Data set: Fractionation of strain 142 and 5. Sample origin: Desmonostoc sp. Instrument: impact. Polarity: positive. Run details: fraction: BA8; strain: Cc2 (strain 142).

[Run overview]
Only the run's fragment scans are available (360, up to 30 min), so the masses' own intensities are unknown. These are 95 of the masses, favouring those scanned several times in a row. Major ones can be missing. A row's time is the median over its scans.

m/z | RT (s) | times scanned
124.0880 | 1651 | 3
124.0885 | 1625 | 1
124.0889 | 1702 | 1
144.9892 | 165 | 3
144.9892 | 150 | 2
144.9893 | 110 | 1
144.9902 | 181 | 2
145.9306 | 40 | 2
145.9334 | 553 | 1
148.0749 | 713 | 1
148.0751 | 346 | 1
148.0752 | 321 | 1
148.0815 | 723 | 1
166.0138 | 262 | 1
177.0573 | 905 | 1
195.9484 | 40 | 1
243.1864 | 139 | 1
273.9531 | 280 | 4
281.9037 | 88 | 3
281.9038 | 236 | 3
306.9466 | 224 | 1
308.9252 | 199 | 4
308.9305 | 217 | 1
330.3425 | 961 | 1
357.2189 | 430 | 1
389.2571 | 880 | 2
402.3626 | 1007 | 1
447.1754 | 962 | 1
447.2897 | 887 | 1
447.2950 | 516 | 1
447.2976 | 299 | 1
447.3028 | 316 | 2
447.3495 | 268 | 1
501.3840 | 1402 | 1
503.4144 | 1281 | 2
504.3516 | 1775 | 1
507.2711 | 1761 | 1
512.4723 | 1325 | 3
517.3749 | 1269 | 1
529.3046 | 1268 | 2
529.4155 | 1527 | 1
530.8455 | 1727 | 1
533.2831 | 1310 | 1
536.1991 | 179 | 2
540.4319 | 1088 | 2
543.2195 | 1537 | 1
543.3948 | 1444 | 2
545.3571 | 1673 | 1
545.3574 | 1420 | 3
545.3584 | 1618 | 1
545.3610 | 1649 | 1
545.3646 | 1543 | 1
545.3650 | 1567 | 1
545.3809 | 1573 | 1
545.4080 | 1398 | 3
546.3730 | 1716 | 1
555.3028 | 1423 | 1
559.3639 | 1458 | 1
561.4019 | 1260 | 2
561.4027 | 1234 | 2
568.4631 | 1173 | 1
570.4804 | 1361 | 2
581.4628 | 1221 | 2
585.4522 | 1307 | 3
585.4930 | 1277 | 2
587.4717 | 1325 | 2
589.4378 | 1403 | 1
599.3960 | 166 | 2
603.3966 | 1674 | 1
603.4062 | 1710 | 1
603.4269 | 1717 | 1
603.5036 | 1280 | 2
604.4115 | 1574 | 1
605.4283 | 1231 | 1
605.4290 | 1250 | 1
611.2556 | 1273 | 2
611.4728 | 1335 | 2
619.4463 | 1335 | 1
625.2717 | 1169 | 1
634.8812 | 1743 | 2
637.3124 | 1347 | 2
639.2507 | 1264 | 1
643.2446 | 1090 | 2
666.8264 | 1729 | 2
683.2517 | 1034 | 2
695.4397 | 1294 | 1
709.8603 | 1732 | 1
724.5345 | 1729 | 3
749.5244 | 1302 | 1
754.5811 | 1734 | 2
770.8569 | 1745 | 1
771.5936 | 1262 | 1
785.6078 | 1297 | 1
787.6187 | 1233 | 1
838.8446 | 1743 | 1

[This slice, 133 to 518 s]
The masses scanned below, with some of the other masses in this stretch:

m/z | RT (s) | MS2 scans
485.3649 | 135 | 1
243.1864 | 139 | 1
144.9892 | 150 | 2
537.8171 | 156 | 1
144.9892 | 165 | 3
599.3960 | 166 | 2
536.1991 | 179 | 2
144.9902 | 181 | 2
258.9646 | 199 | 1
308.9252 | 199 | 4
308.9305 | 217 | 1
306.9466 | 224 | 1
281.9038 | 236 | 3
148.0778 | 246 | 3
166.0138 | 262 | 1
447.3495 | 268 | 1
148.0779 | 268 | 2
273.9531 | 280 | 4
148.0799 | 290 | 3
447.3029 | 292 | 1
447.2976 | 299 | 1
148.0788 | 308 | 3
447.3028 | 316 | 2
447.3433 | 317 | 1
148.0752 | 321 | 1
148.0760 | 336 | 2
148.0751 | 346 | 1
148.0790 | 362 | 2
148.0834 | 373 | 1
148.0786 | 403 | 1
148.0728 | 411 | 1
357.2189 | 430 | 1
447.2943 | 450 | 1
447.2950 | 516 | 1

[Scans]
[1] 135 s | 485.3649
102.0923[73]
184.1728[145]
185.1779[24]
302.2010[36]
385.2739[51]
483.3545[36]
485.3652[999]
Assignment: Best ion formula, uncertain: C26H49N2O6+. A better scan would help confirm this. Estimated probability 0.69.
Structure candidates for C26H48N2O6 [M+H]+, most likely first: CC1(C)CC(OC(=O)CCC(=O)OC2CC(C)(C)N(CCO)C(C)(C)C2)CC(C)(C)N1CCO, p=0.31 | CCON1C(C)(C)CC(OC(=O)CCC(=O)OC2CC(C)(C)N(OCC)C(C)(C)C2)CC1(C)C, p=0.03 | other, p=0.66
Annotated peaks: 102.0923: C5H12NO+ | 184.1728: C11H22NO+ | 302.2010: C15H28NO5+ | 485.3652: precursor

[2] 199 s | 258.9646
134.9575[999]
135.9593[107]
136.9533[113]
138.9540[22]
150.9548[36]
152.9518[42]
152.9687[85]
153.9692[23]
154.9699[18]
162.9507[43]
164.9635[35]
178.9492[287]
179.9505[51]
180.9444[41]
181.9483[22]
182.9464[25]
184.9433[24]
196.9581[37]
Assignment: Reads as inorganic or metal-containing ion. Estimated probability 0.80.

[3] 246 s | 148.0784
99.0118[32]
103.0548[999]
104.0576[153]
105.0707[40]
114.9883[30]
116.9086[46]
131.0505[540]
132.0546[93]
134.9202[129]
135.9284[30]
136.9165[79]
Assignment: The ion is C9H10NO+. Estimated probability 1.00. Likely class: Cinnamic acids and derivatives.
Annotated peaks: 103.0548: C8H7+ (loss of CH3NO) | 105.0707: C8H9+ (loss of HNCO) | 131.0505: C9H7O+ (loss of NH3)

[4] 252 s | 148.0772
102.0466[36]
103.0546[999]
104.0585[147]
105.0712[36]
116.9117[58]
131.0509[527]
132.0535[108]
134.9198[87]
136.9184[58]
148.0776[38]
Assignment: The ion is C9H10NO+. Estimated probability 1.00.
Annotated peaks: 103.0546: C8H7+ (loss of CH3NO) | 131.0509: C9H7O+ (loss of NH3) | 148.0776: precursor

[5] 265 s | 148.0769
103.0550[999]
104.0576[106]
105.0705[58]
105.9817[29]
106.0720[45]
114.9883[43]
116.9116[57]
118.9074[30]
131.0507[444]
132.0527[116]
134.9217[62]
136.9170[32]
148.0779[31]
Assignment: The ion is C9H10NO+. Estimated probability 1.00. Likely class: Cinnamic acids and derivatives.
Annotated peaks: 103.0550: C8H7+ (loss of CH3NO) | 105.0705: C8H9+ (loss of HNCO) | 131.0507: C9H7O+ (loss of NH3) | 148.0779: precursor

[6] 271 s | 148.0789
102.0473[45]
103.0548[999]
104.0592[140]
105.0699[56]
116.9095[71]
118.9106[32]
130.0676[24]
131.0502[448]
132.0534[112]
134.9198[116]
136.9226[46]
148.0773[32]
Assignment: The ion is C9H10NO+. Estimated probability 0.91.
Annotated peaks: 103.0548: C8H7+ (loss of CH3NO) | 105.0699: C8H9+ (loss of HNCO) | 131.0502: C9H7O+ (loss of NH3) | 148.0773: precursor

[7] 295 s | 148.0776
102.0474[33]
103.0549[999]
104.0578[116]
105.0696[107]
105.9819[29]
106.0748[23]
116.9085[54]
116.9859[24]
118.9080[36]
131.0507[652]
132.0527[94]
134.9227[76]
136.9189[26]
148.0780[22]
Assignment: The ion is C9H10NO+. Estimated probability 1.00.
Annotated peaks: 103.0549: C8H7+ (loss of CH3NO) | 105.0696: C8H9+ (loss of HNCO) | 131.0507: C9H7O+ (loss of NH3) | 148.0780: precursor

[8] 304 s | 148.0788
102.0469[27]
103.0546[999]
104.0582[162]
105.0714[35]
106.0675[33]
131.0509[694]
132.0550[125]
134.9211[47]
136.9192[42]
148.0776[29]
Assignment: The ion is C9H10NO+. Estimated probability 0.91.
Annotated peaks: 103.0546: C8H7+ (loss of CH3NO) | 131.0509: C9H7O+ (loss of NH3) | 148.0776: precursor

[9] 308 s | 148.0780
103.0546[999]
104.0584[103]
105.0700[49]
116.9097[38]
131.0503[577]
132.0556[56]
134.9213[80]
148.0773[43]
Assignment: The ion is C9H10NO+. Estimated probability 1.00.
Annotated peaks: 103.0546: C8H7+ (loss of CH3NO) | 105.0700: C8H9+ (loss of HNCO) | 131.0503: C9H7O+ (loss of NH3) | 148.0773: precursor

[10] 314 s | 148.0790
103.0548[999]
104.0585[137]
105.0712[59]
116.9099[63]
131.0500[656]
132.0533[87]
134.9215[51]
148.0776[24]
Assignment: The ion is C9H10NO+. Estimated probability 0.91.
Annotated peaks: 103.0548: C8H7+ (loss of CH3NO) | 105.0712: C8H9+ (loss of HNCO) | 131.0500: C9H7O+ (loss of NH3) | 148.0776: precursor

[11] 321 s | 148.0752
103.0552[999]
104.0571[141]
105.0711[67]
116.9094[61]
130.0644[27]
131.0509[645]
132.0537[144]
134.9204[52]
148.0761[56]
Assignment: The ion is C9H10NO+. Estimated probability 1.00.
Annotated peaks: 103.0552: C8H7+ (loss of CH3NO) | 105.0711: C8H9+ (loss of HNCO) | 131.0509: C9H7O+ (loss of NH3) | 148.0761: precursor

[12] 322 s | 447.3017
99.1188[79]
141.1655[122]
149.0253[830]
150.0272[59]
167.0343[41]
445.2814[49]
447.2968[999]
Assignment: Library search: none. Formula: undetermined. Fragments with one fitting formula: 141.1655 C10H21+, 99.1188 C7H15+.

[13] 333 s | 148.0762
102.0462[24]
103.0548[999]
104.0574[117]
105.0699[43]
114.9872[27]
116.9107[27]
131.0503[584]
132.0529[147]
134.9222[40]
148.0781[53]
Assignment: The ion is C9H10NO+. Estimated probability 1.00.
Annotated peaks: 103.0548: C8H7+ (loss of CH3NO) | 105.0699: C8H9+ (loss of HNCO) | 131.0503: C9H7O+ (loss of NH3) | 148.0781: precursor

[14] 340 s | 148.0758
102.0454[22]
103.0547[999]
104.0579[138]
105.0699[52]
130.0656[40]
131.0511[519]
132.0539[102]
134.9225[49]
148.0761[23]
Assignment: The ion is C9H10NO+. Estimated probability 1.00. Likely class: Cinnamic acids and derivatives.
Annotated peaks: 103.0547: C8H7+ (loss of CH3NO) | 105.0699: C8H9+ (loss of HNCO) | 130.0656: C9H8N+ (loss of H2O) | 131.0511: C9H7O+ (loss of NH3) | 148.0761: precursor

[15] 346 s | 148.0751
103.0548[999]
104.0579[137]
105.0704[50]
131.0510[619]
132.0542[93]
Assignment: The ion is C9H10NO+. Estimated probability 0.91.
Annotated peaks: 103.0548: C8H7+ (loss of CH3NO) | 105.0704: C8H9+ (loss of HNCO) | 131.0510: C9H7O+ (loss of NH3)

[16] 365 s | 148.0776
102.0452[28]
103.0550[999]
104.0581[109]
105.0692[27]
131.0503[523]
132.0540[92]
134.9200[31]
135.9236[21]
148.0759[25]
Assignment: The ion is C9H10NO+. Estimated probability 1.00.
Annotated peaks: 103.0550: C8H7+ (loss of CH3NO) | 131.0503: C9H7O+ (loss of NH3) | 148.0759: precursor

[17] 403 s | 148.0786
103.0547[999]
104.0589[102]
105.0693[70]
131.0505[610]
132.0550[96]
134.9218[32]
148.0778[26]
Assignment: The ion is C9H10NO+. Estimated probability 1.00.
Annotated peaks: 103.0547: C8H7+ (loss of CH3NO) | 105.0693: C8H9+ (loss of HNCO) | 131.0505: C9H7O+ (loss of NH3) | 148.0778: precursor

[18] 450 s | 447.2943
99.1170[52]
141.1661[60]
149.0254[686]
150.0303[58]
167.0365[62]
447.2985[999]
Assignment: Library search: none. Formula: undetermined. Fragments with one fitting formula: 141.1661 C10H21+, 99.1170 C7H15+.

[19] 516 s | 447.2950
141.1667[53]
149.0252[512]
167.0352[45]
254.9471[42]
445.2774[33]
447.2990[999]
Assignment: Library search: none. Candidate ion formulas, none certain: C21H44NaO8+ 0.29. Fragments with one fitting formula: 141.1667 C10H21+.

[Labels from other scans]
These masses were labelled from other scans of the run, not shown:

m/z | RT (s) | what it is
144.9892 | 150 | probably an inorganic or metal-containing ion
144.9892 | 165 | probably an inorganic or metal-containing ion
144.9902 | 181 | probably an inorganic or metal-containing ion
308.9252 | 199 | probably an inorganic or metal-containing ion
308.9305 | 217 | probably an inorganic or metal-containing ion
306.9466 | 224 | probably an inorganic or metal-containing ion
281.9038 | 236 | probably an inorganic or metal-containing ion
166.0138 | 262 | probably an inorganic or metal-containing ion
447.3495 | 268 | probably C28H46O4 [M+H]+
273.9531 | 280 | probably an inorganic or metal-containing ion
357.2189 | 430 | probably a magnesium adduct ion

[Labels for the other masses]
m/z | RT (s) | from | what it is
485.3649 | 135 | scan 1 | tentatively C26H49N2O6+
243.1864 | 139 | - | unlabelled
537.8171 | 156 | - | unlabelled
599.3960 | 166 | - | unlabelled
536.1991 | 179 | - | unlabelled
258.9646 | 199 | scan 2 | probably an inorganic or metal-containing ion
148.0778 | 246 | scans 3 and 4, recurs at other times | C9H10NO+ (perhaps background, or a peak's tail)
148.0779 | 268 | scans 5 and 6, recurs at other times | C9H10NO+ (perhaps background, or a peak's tail)
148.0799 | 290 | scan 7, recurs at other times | C9H10NO+ (perhaps background, or a peak's tail)
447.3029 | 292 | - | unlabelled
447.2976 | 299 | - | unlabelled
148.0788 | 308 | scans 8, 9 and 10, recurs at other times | C9H10NO+ (perhaps background, or a peak's tail)
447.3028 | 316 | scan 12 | unlabelled
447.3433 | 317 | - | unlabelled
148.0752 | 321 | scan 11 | C9H10NO+
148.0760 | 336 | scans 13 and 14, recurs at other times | C9H10NO+ (perhaps background, or a peak's tail)
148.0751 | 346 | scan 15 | C9H10NO+
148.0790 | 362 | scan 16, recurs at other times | C9H10NO+ (perhaps background, or a peak's tail)
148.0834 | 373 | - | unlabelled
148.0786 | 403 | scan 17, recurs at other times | C9H10NO+ (perhaps background, or a peak's tail)
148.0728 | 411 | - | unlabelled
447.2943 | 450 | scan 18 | unlabelled
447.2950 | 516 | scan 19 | unlabelled